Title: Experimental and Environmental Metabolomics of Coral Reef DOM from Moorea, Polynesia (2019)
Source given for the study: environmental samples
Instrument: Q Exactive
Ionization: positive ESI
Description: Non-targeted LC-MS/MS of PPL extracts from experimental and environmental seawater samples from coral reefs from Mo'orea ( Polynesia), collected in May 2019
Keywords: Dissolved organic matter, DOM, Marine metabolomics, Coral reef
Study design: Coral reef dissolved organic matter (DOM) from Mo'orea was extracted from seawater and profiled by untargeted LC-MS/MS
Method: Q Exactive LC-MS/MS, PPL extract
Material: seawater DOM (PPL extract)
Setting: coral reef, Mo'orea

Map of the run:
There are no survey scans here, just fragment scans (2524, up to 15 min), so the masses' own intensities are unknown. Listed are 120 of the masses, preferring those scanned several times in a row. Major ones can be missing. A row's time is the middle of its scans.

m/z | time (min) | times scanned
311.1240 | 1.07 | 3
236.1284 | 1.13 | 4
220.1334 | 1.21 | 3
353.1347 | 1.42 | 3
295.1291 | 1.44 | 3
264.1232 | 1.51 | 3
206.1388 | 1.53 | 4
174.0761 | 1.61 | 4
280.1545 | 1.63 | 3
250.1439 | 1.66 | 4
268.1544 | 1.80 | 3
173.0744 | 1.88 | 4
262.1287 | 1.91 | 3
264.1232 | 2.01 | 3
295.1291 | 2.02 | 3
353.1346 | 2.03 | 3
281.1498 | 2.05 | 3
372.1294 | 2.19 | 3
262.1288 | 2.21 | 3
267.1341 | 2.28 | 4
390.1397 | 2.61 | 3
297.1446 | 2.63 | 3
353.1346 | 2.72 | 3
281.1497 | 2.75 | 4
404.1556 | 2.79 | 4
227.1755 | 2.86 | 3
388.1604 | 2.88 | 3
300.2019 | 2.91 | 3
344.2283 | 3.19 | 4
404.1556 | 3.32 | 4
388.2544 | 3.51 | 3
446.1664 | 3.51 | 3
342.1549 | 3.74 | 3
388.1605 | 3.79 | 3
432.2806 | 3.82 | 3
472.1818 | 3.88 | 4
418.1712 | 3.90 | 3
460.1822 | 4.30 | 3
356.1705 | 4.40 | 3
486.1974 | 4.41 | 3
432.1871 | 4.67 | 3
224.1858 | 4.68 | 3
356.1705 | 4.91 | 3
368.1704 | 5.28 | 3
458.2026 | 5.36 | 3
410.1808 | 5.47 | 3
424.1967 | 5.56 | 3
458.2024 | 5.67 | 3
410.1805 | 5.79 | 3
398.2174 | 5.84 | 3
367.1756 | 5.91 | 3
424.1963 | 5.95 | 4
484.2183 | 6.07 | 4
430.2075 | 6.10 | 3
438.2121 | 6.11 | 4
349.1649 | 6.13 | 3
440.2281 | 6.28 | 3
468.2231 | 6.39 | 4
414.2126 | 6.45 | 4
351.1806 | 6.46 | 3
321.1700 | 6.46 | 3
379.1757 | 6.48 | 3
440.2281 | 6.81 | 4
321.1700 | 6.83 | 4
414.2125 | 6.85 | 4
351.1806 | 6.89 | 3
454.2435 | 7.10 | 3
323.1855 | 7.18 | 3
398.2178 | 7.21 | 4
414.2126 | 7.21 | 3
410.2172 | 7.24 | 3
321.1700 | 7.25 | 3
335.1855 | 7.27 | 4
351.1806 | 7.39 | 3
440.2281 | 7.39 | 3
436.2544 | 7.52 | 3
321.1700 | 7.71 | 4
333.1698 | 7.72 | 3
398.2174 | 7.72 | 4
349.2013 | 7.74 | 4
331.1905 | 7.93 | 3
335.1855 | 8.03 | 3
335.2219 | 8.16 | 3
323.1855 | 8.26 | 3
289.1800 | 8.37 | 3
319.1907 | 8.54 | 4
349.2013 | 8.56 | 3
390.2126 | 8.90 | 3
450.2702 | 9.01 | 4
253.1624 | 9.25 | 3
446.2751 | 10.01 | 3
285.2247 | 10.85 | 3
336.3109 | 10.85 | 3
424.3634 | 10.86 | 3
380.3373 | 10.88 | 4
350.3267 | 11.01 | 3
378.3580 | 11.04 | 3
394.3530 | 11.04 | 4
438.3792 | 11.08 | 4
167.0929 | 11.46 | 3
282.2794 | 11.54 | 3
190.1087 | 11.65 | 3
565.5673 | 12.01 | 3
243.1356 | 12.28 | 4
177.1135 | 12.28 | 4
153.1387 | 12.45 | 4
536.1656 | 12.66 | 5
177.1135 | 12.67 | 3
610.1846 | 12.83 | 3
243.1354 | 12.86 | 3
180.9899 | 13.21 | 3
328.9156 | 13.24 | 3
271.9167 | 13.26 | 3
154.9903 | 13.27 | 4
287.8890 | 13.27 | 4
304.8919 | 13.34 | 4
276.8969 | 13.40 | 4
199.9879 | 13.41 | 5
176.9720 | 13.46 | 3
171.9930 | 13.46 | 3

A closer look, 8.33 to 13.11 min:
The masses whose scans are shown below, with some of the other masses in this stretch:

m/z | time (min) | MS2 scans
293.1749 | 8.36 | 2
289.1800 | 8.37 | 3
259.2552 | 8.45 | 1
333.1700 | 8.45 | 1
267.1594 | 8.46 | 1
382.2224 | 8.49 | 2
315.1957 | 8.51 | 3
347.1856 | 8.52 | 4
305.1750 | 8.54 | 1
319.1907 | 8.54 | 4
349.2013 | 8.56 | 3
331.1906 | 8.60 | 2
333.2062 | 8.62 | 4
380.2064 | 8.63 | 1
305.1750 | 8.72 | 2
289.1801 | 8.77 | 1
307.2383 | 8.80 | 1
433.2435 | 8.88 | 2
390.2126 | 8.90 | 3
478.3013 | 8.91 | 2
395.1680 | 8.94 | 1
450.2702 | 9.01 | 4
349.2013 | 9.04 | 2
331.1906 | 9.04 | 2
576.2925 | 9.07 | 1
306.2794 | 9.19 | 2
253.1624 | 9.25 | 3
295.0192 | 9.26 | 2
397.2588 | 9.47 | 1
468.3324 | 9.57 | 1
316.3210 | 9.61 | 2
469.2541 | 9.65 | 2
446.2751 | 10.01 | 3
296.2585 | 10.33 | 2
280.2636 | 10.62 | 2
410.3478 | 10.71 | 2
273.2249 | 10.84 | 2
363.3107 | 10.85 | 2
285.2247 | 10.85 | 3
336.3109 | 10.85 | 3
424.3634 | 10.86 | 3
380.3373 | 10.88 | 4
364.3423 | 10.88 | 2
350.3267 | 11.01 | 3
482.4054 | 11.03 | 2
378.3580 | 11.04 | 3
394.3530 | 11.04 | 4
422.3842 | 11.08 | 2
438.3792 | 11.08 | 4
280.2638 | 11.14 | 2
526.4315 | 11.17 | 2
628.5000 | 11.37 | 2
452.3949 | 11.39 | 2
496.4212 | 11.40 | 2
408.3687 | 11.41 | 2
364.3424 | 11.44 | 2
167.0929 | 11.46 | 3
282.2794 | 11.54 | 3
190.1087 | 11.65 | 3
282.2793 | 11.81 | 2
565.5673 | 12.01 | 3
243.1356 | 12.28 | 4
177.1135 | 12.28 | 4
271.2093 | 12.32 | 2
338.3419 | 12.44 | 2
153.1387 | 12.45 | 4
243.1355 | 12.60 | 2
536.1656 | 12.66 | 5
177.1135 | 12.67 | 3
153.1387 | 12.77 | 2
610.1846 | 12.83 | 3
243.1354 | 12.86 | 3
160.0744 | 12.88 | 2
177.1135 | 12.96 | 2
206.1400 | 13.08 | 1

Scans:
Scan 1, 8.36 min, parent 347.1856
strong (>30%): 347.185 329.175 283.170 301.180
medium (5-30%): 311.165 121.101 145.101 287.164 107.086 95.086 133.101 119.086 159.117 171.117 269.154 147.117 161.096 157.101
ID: Composition C20H27O5+; not identified further. (p = 1.00).
Fragment ions:
95.086 C7H11+
107.086 C8H11+
119.086 C9H11+
121.101 C9H13+
133.101 C10H13+
145.101 C11H13+
147.117 C11H15+
157.101 C12H13+
159.117 C12H15+
161.096 C11H13O+
171.117 C13H15+
269.154 C18H21O2+ loss of C2H6O3
283.170 C19H23O2+ loss of CH2O2 + H2O
287.164 C18H23O3+ loss of C2H4O2
301.180 C19H25O3+ loss of CH2O2
311.165 C20H23O3+ loss of 2 H2O
329.175 C20H25O4+ loss of H2O
347.185 C20H27O5+ precursor

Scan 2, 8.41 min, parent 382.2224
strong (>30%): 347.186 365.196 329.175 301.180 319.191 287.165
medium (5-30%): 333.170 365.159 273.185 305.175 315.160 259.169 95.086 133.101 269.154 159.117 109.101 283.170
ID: Ion C20H32NO6+, likely [M+NH4]+ of C20H28O6; structure open. (p = 0.98).
Fragment ions:
95.086 C7H11+
109.101 C8H13+
133.101 C10H13+
159.117 C12H15+
259.169 C17H23O2+
269.154 C18H21O2+
273.185 C18H25O2+
283.170 C19H23O2+
287.165 C18H23O3+
301.180 C19H25O3+
305.175 C18H25O4+ loss of C2H7NO2
315.160 C19H23O4+
319.191 C19H27O4+ loss of CH5NO2
329.175 C20H25O4+ loss of 2 H2O + NH3
333.170 C19H25O5+
347.186 C20H27O5+ loss of H2O + NH3
365.196 C20H29O6+ loss of NH3

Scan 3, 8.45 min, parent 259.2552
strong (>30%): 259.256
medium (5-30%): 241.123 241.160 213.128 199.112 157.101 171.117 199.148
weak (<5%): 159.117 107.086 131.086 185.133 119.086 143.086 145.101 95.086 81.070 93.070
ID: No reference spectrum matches. No confident formula.

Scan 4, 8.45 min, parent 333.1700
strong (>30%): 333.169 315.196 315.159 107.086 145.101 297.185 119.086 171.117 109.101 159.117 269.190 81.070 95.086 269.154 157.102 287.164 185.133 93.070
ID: Composition C19H25O5+; not identified further. (p = 1.00).
Fragment ions:
81.070 C6H9+
93.070 C7H9+
95.086 C7H11+
107.086 C8H11+
109.101 C8H13+
119.086 C9H11+
145.101 C11H13+
157.102 C12H13+
159.117 C12H15+
171.117 C13H15+
185.133 C14H17+
269.154 C18H21O2+ loss of CH2O2 + H2O
287.164 C18H23O3+ loss of CH2O2
315.159 C19H23O4+ loss of H2O
333.169 C19H25O5+ precursor

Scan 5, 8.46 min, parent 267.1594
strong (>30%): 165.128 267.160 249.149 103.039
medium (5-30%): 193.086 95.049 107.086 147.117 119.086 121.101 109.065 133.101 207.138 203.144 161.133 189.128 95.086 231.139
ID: Composition C15H23O4+; not identified further. (p = 1.00).
Fragment ions:
95.049 C6H7O+
95.086 C7H11+
103.039 C4H7O3+
107.086 C8H11+
109.065 C7H9O+
119.086 C9H11+
121.101 C9H13+
133.101 C10H13+
147.117 C11H15+
161.133 C12H17+
165.128 C11H17O+
189.128 C13H17O+ loss of C2H6O3
193.086 C11H13O3+ loss of C4H10O
203.144 C14H19O+ loss of CH2O2 + H2O
207.138 C13H19O2+ loss of C2H4O2
231.139 C15H19O2+ loss of 2 H2O
249.149 C15H21O3+ loss of H2O
267.160 C15H23O4+ precursor

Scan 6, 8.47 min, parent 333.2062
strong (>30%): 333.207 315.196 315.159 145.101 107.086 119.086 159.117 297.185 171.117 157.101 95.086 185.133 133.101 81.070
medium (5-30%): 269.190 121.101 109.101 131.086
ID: Composition C20H29O4+; not identified further. (p = 1.00).
Fragment ions:
81.070 C6H9+
95.086 C7H11+
107.086 C8H11+
109.101 C8H13+
119.086 C9H11+
121.101 C9H13+
131.086 C10H11+
133.101 C10H13+
145.101 C11H13+
157.101 C12H13+
159.117 C12H15+
171.117 C13H15+
185.133 C14H17+
269.190 C19H25O+ loss of CH2O2 + H2O
297.185 C20H25O2+ loss of 2 H2O
315.196 C20H27O3+ loss of H2O
333.207 C20H29O4+ precursor

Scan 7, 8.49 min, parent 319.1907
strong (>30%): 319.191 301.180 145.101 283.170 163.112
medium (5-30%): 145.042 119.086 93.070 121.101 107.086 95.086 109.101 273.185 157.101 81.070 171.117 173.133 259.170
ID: Composition C19H27O4+; not identified further. (p = 1.00).
Fragment ions:
81.070 C6H9+
93.070 C7H9+
95.086 C7H11+
107.086 C8H11+
109.101 C8H13+
119.086 C9H11+
121.101 C9H13+
145.101 C11H13+
157.101 C12H13+
163.112 C11H15O+
171.117 C13H15+
173.133 C13H17+
259.170 C17H23O2+ loss of C2H4O2
273.185 C18H25O2+ loss of CH2O2
283.170 C19H23O2+ loss of 2 H2O
301.180 C19H25O3+ loss of H2O
319.191 C19H27O4+ precursor

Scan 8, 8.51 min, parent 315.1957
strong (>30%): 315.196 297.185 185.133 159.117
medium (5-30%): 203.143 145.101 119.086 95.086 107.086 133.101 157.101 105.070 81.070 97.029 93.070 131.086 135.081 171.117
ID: Level 3: related to the [M+H-H2O]+ ion of Cafestol, CC12CCc3occc3C1CCC13CC(CCC12)C(O)(CO)C3, with +O (+15.9949 Da). 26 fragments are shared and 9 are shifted. Ion formula C20H27O3+. The link is tentative.
Fragment ions:
81.070 C6H9+
93.070 C7H9+
95.086 C7H11+
97.029 C5H5O2+
105.070 C8H9+
107.086 C8H11+
119.086 C9H11+
131.086 C10H11+
133.101 C10H13+
135.081 C9H11O+
145.101 C11H13+
157.101 C12H13+
159.117 C12H15+
171.117 C13H15+
203.143 C14H19O+
297.185 C20H25O2+ loss of H2O
315.196 C20H27O3+ precursor

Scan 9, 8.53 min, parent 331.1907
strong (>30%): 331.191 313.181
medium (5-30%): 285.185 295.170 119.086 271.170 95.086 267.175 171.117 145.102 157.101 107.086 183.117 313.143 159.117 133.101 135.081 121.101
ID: Composition C20H27O4+; not identified further. (p = 1.00).
Fragment ions:
95.086 C7H11+
107.086 C8H11+
119.086 C9H11+
121.101 C9H13+
133.101 C10H13+
135.081 C9H11O+
145.102 C11H13+
157.101 C12H13+
159.117 C12H15+
171.117 C13H15+
183.117 C14H15+
267.175 C19H23O+ loss of CH2O2 + H2O
271.170 C18H23O2+ loss of C2H4O2
285.185 C19H25O2+ loss of CH2O2
295.170 C20H23O2+ loss of 2 H2O
313.181 C20H25O3+ loss of H2O
331.191 C20H27O4+ precursor

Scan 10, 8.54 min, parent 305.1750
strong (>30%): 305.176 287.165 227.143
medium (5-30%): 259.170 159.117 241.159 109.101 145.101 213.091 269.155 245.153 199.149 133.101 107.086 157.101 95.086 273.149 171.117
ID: Composition C18H25O4+; not identified further. (p = 1.00).
Fragment ions:
95.086 C7H11+
107.086 C8H11+
109.101 C8H13+
133.101 C10H13+
145.101 C11H13+
157.101 C12H13+
159.117 C12H15+
171.117 C13H15+
199.149 C15H19+
227.143 C16H19O+ loss of C2H6O3
241.159 C17H21O+ loss of CH2O2 + H2O
245.153 C16H21O2+ loss of C2H4O2
259.170 C17H23O2+ loss of CH2O2
269.155 C18H21O2+ loss of 2 H2O
273.149 C17H21O3+ loss of CH4O
287.165 C18H23O3+ loss of H2O
305.176 C18H25O4+ precursor

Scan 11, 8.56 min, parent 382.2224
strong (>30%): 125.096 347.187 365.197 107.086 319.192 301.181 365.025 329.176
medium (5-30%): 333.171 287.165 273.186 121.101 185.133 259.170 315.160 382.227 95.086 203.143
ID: Ion C20H32NO6+, likely [M+NH4]+ of C20H28O6; structure open. (p = 0.97).
Fragment ions:
95.086 C7H11+
107.086 C8H11+
121.101 C9H13+
125.096 C8H13O+
185.133 C14H17+
203.143 C14H19O+
259.170 C17H23O2+
273.186 C18H25O2+
287.165 C18H23O3+
301.181 C19H25O3+
315.160 C19H23O4+
329.176 C20H25O4+ loss of 2 H2O + NH3
347.187 C20H27O5+ loss of H2O + NH3
365.197 C20H29O6+ loss of NH3

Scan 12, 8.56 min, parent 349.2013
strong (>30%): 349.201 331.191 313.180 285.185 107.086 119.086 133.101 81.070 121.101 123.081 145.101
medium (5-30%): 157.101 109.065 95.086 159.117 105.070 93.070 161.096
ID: Composition C20H29O5+; not identified further. (p = 1.00).
Fragment ions:
81.070 C6H9+
93.070 C7H9+
95.086 C7H11+
105.070 C8H9+
107.086 C8H11+
109.065 C7H9O+
119.086 C9H11+
121.101 C9H13+
123.081 C8H11O+
133.101 C10H13+
145.101 C11H13+
157.101 C12H13+
159.117 C12H15+
161.096 C11H13O+
285.185 C19H25O2+ loss of CH2O2 + H2O
313.180 C20H25O3+ loss of 2 H2O
331.191 C20H27O4+ loss of H2O
349.201 C20H29O5+ precursor

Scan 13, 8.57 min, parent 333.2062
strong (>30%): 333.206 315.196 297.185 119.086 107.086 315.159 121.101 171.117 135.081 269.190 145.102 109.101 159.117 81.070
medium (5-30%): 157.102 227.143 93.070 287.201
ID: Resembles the [M+H-H2O]+ spectrum of 12,15-dihydroxy-7-methyl-8-oxabicyclo[11.3.0]hexadeca-2,10-dien-9-one (CC1CCCC=CC2CC(O)CC2C(O)C=CC(=O)O1, m/z 263.1642); the precursor differs by +C4H6O. (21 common, 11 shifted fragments) That gives C20H29O4+. Treat the relationship as a lead only.
Fragment ions:
81.070 C6H9+
93.070 C7H9+
107.086 C8H11+
109.101 C8H13+
119.086 C9H11+
121.101 C9H13+
135.081 C9H11O+
145.102 C11H13+
157.102 C12H13+
159.117 C12H15+
171.117 C13H15+
227.143 C16H19O+
269.190 C19H25O+ loss of CH2O2 + H2O
287.201 C19H27O2+ loss of CH2O2
297.185 C20H25O2+ loss of 2 H2O
315.196 C20H27O3+ loss of H2O
333.206 C20H29O4+ precursor

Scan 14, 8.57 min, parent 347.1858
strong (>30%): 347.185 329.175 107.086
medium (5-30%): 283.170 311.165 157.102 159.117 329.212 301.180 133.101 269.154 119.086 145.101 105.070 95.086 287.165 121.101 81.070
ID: Composition C20H27O5+; not identified further. (p = 0.99).
Fragment ions:
81.070 C6H9+
95.086 C7H11+
105.070 C8H9+
107.086 C8H11+
119.086 C9H11+
121.101 C9H13+
133.101 C10H13+
145.101 C11H13+
157.102 C12H13+
159.117 C12H15+
269.154 C18H21O2+ loss of C2H6O3
283.170 C19H23O2+ loss of CH2O2 + H2O
287.165 C18H23O3+ loss of C2H4O2
301.180 C19H25O3+ loss of CH2O2
311.165 C20H23O3+ loss of 2 H2O
329.175 C20H25O4+ loss of H2O
347.185 C20H27O5+ precursor

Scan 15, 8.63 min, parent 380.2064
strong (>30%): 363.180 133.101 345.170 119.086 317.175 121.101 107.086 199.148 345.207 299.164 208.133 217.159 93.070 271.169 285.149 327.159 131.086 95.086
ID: Composition C20H30NO6+; not identified further. (p = 0.96).
Fragment ions:
93.070 C7H9+
95.086 C7H11+
107.086 C8H11+
119.086 C9H11+
121.101 C9H13+
131.086 C10H11+
133.101 C10H13+
199.148 C15H19+
208.133 C12H18NO2+
217.159 C15H21O+
271.169 C18H23O2+
285.149 C18H21O3+
299.164 C19H23O3+
317.175 C19H25O4+ loss of CH5NO2
327.159 C20H23O4+ loss of 2 H2O + NH3
345.170 C20H25O5+ loss of H2O + NH3
363.180 C20H27O6+ loss of NH3

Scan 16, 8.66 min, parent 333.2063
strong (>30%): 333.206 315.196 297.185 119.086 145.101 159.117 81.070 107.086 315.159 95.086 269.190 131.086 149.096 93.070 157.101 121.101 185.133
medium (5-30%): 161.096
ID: Composition C20H29O4+; not identified further. (p = 1.00).
Fragment ions:
81.070 C6H9+
93.070 C7H9+
95.086 C7H11+
107.086 C8H11+
119.086 C9H11+
121.101 C9H13+
131.086 C10H11+
145.101 C11H13+
149.096 C10H13O+
157.101 C12H13+
159.117 C12H15+
161.096 C11H13O+
185.133 C14H17+
269.190 C19H25O+ loss of CH2O2 + H2O
297.185 C20H25O2+ loss of 2 H2O
315.196 C20H27O3+ loss of H2O
333.206 C20H29O4+ precursor

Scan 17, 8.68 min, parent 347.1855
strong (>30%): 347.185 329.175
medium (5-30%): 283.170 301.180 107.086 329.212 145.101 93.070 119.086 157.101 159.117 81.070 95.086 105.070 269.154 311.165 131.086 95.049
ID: Composition C20H27O5+; not identified further. (p = 1.00).
Fragment ions:
81.070 C6H9+
93.070 C7H9+
95.049 C6H7O+
95.086 C7H11+
105.070 C8H9+
107.086 C8H11+
119.086 C9H11+
131.086 C10H11+
145.101 C11H13+
157.101 C12H13+
159.117 C12H15+
269.154 C18H21O2+ loss of C2H6O3
283.170 C19H23O2+ loss of CH2O2 + H2O
301.180 C19H25O3+ loss of CH2O2
311.165 C20H23O3+ loss of 2 H2O
329.175 C20H25O4+ loss of H2O
347.185 C20H27O5+ precursor

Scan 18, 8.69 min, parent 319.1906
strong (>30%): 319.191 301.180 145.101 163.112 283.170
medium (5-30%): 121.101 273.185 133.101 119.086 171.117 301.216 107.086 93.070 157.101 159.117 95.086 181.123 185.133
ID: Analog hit: parthenolide | C=C1C(=O)OC2C1CCC(C)=CCCC1(C)OC21 | [M+H]+ | delta +70.0419 | +C4H6O. 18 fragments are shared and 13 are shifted. Likely C19H26O4, observed as [M+H]+. The link is tentative.
Fragment ions:
93.070 C7H9+
95.086 C7H11+
107.086 C8H11+
119.086 C9H11+
121.101 C9H13+
133.101 C10H13+
145.101 C11H13+
157.101 C12H13+
159.117 C12H15+
163.112 C11H15O+
171.117 C13H15+
185.133 C14H17+
273.185 C18H25O2+ loss of CH2O2
283.170 C19H23O2+ loss of 2 H2O
301.180 C19H25O3+ loss of H2O
319.191 C19H27O4+ precursor

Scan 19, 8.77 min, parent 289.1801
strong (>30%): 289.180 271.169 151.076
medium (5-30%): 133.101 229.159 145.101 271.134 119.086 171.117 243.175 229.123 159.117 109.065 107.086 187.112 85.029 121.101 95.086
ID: Composition C18H25O3+; not identified further. (p = 1.00).
Fragment ions:
85.029 C4H5O2+
95.086 C7H11+
107.086 C8H11+
109.065 C7H9O+
119.086 C9H11+
121.101 C9H13+
133.101 C10H13+
145.101 C11H13+
151.076 C9H11O2+
159.117 C12H15+
171.117 C13H15+
187.112 C13H15O+
229.123 C15H17O2+ loss of C3H8O
229.159 C16H21O+ loss of C2H4O2
243.175 C17H23O+ loss of CH2O2
271.169 C18H23O2+ loss of H2O
289.180 C18H25O3+ precursor

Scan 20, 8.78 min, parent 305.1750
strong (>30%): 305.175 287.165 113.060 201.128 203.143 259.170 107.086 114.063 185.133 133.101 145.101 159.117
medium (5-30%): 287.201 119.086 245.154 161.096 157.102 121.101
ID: Composition C18H25O4+; not identified further. (p = 0.99).
Fragment ions:
107.086 C8H11+
113.060 C6H9O2+
119.086 C9H11+
121.101 C9H13+
133.101 C10H13+
145.101 C11H13+
157.102 C12H13+
159.117 C12H15+
161.096 C11H13O+
185.133 C14H17+
201.128 C14H17O+
203.143 C14H19O+
245.154 C16H21O2+ loss of C2H4O2
259.170 C17H23O2+ loss of CH2O2
287.165 C18H23O3+ loss of H2O
305.175 C18H25O4+ precursor

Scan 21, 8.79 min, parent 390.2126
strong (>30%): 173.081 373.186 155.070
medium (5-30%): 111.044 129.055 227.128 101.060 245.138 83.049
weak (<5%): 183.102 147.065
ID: Ion C18H32NO8+, likely [M+NH4]+ of C18H28O8; structure open. (p = 1.00). Class: Carboxylic acids and derivatives.
Fragment ions:
83.049 C5H7O+
101.060 C5H9O2+
111.044 C6H7O2+
129.055 C6H9O3+
155.070 C8H11O3+
173.081 C8H13O4+
227.128 C12H19O4+
245.138 C12H21O5+
373.186 C18H29O8+ loss of NH3
Structure candidates for C18H28O8 [M+NH4]+, most likely first:
O=C1CCCCC(=O)OCCOC(=O)CCCCC(=O)OCCCCO1 (in silico), p=0.11
other, p=0.89

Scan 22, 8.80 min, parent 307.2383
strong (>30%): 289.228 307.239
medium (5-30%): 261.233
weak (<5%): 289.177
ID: Composition C18H31N2O2+; not identified further. (p = 0.99).
Fragment ions:
261.233 C17H29N2+ loss of CH2O2
289.228 C18H29N2O+ loss of H2O
307.239 C18H31N2O2+ precursor

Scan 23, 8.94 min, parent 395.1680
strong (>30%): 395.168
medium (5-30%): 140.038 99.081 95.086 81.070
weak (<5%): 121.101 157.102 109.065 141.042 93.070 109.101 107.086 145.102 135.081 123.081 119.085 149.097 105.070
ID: Elutes with scan 21, and the two masses fit one molecule, C18H28O8, as [M+NH4]+ there and [M+Na]+ here. The ion is then C18H28NaO8+.
Fragment ions:
81.070 C6H9+
93.070 C7H9+
95.086 C7H11+
99.081 C6H11O+
105.070 C8H9+
107.086 C8H11+
109.065 C7H9O+
109.101 C8H13+
119.085 C9H11+
121.101 C9H13+
123.081 C8H11O+
135.081 C9H11O+
145.102 C11H13+
149.097 C10H13O+
157.102 C12H13+
395.168 C18H28NaO8+ precursor

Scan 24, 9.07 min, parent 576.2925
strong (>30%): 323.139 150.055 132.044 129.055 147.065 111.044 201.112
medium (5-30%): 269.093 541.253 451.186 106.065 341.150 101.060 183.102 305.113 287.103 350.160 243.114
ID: Ion C29H42N3O9+, likely [M+NH4]+ of C29H38N2O9; structure open. (p = 0.90).
Fragment ions:
101.060 C5H9O2+
106.065 C7H8N+
111.044 C6H7O2+
129.055 C6H9O3+
132.044 C8H6NO+
147.065 C6H11O4+
150.055 C8H8NO2+
183.102 C10H15O3+
201.112 C10H17O4+
269.093 C15H13N2O3+
287.103 C15H15N2O4+
305.113 C15H17N2O5+
323.139 C19H19N2O3+
341.150 C19H21N2O4+
350.160 C18H24NO6+

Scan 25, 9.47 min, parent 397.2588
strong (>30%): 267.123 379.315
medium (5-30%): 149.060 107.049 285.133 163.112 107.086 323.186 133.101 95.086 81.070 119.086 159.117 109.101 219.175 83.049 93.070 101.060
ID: Ion C22H37O6+, likely [M+H]+ of C22H36O6; structure open. (p = 0.88).
Fragment ions:
81.070 C6H9+
83.049 C5H7O+
93.070 C7H9+
95.086 C7H11+
101.060 C5H9O2+
107.049 C7H7O+
107.086 C8H11+
109.101 C8H13+
119.086 C9H11+
133.101 C10H13+
149.060 C9H9O2+
159.117 C12H15+
163.112 C11H15O+
219.175 C15H23O+
267.123 C14H19O5+
285.133 C14H21O6+
323.186 C18H27O5+ loss of C4H10O
Structure candidates for C22H36O6 [M+H]+, most likely first:
CC(C)(C)c1cc(CCC(=O)OCC(CO)(CO)CO)cc(C(C)(C)C)c1O, p=0.44
other, p=0.56

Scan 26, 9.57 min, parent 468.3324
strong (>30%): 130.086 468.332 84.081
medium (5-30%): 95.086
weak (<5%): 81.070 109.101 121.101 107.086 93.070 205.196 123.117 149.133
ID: Tentative composition C26H46NO6+. (p = 0.53).
Fragment ions:
81.070 C6H9+
84.081 C5H10N+
95.086 C7H11+
130.086 C6H12NO2+
468.332 C26H46NO6+ precursor

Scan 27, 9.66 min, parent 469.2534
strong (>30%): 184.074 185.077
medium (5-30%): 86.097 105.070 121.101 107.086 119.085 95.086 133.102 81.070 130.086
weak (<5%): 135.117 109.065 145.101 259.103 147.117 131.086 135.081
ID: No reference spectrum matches. Ranked ion formulas (unconfirmed): C23H37N2O8+, score 0.08. By mass alone: 133.102 C10H13+, 130.086 C6H12NO2+, 121.101 C9H13+, 119.085 C9H11+, 107.086 C8H11+, 105.070 C8H9+, 95.086 C7H11+, 86.097 C5H12N+, 81.070 C6H9+.

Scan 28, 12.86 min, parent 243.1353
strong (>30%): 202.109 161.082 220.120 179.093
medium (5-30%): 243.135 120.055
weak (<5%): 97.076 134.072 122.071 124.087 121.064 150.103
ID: Composition C12H15N6+; not identified further. This ion alone may not settle the call. (p = 0.97).
Fragment ions:
120.055 C6H6N3+
161.082 C8H9N4+ loss of C4H6N2
202.109 C10H12N5+ loss of C2H3N
243.135 C12H15N6+ precursor

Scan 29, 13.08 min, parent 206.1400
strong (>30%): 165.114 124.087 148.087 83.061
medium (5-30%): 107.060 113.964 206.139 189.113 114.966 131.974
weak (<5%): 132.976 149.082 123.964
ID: Composition C10H16N5+; not identified further. (p = 1.00).
Fragment ions:
83.061 C4H7N2+
107.060 C6H7N2+ loss of C4H9N3
124.087 C6H10N3+ loss of C4H6N2
148.087 C8H10N3+ loss of C2H6N2
165.114 C8H13N4+ loss of C2H3N
189.113 C10H13N4+ loss of NH3
206.139 C10H16N5+ precursor

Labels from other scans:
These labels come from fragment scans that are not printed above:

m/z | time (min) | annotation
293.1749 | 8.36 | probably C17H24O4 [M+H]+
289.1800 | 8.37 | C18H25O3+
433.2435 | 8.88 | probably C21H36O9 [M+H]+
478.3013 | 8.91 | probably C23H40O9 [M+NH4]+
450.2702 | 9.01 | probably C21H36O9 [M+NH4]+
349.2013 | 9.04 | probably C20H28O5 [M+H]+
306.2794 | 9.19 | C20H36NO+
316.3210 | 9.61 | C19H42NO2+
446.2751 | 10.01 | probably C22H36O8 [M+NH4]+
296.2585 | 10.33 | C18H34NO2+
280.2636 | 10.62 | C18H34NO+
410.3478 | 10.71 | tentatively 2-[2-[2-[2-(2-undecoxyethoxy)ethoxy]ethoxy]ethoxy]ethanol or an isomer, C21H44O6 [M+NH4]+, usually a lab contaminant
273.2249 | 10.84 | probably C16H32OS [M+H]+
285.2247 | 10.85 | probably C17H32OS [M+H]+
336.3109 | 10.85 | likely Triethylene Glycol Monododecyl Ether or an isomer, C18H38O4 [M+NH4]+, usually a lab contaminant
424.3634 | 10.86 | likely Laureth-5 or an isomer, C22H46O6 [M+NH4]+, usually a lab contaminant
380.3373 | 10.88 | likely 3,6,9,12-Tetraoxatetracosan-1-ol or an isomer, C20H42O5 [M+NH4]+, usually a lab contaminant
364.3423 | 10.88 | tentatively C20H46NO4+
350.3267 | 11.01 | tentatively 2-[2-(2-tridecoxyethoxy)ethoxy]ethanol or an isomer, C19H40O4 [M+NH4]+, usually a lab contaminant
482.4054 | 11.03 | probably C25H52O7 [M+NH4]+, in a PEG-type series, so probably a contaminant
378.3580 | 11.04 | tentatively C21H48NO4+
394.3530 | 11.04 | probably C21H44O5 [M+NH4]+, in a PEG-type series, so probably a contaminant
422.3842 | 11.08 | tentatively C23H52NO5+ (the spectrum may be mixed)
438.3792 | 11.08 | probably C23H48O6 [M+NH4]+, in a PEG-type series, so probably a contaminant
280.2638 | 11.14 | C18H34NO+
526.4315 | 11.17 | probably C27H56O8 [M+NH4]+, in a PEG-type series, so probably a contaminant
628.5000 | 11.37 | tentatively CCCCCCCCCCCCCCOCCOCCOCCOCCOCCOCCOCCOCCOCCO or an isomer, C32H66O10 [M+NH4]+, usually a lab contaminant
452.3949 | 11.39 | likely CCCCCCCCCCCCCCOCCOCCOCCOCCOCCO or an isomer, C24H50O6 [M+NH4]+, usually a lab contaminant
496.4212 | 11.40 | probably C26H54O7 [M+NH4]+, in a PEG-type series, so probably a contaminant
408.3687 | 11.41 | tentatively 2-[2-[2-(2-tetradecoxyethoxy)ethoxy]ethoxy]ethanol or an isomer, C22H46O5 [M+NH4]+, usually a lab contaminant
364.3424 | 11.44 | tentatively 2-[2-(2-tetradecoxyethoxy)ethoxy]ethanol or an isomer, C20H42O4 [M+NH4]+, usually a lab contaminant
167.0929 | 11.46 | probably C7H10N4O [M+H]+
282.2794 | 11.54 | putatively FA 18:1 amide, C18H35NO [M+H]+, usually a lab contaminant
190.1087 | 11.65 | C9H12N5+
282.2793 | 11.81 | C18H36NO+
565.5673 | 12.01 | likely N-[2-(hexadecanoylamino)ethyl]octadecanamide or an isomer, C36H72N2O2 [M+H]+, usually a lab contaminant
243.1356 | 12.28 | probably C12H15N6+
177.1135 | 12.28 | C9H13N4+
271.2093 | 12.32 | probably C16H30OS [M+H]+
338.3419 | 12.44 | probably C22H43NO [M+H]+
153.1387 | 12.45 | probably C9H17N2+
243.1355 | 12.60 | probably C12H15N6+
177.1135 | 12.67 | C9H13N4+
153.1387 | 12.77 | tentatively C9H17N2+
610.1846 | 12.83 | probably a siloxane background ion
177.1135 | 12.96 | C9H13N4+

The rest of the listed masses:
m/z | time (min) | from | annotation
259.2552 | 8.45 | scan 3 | not assigned
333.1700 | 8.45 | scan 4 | C19H25O5+
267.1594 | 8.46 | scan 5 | C15H23O4+
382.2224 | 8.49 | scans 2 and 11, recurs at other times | probably C20H28O6 [M+NH4]+ (perhaps background, or a peak's tail)
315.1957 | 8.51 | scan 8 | C20H27O3+
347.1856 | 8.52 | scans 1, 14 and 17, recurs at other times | C20H27O5+ (perhaps background, or a peak's tail)
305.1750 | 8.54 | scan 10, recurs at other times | C18H25O4+ (perhaps background, or a peak's tail)
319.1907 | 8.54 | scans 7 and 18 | probably C19H26O4 [M+H]+
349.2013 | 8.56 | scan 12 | C20H29O5+
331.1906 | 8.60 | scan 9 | C20H27O4+
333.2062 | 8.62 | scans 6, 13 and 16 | C20H29O4+
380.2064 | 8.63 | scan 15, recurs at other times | C20H30NO6+ (perhaps background, or a peak's tail)
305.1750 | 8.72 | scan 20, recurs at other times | C18H25O4+ (perhaps background, or a peak's tail)
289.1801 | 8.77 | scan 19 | C18H25O3+
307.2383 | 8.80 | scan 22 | C18H31N2O2+
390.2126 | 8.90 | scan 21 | probably C18H28O8 [M+NH4]+
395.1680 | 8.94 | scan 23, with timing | probably [M+Na]+ of the molecule that gives 390.2126 (C18H28O8)
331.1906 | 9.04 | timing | probably [M+H-H2O]+ of the molecule that gives 349.2013 (C20H28O5)
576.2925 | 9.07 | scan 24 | probably C29H38N2O9 [M+NH4]+
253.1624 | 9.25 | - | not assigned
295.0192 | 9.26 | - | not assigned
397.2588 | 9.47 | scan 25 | probably C22H36O6 [M+H]+
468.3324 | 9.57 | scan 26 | tentatively C26H46NO6+
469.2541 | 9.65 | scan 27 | not assigned
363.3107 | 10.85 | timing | probably [M+H]+ of the molecule that gives 380.3373 (likely 3,6,9,12-Tetraoxatetracosan-1-ol or an isomer), usually a lab contaminant
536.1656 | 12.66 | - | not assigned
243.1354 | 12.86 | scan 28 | probably C12H15N6+
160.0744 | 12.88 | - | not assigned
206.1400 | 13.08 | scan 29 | C10H16N5+

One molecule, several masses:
- At 8.90 min, 2 masses probably come from one molecule, C18H28O8: 390.2126 [M+NH4]+ and 395.1680 [M+Na]+.
- At 9.04 min, 2 masses probably come from one molecule, C20H28O5: 349.2013 [M+H]+ and 331.1906 [M+H-H2O]+.
- At 10.88 min, 2 masses probably come from one molecule, likely 3,6,9,12-Tetraoxatetracosan-1-ol or an isomer (C20H42O5), usually a lab contaminant: 380.3373 [M+NH4]+ and 363.3107 [M+H]+.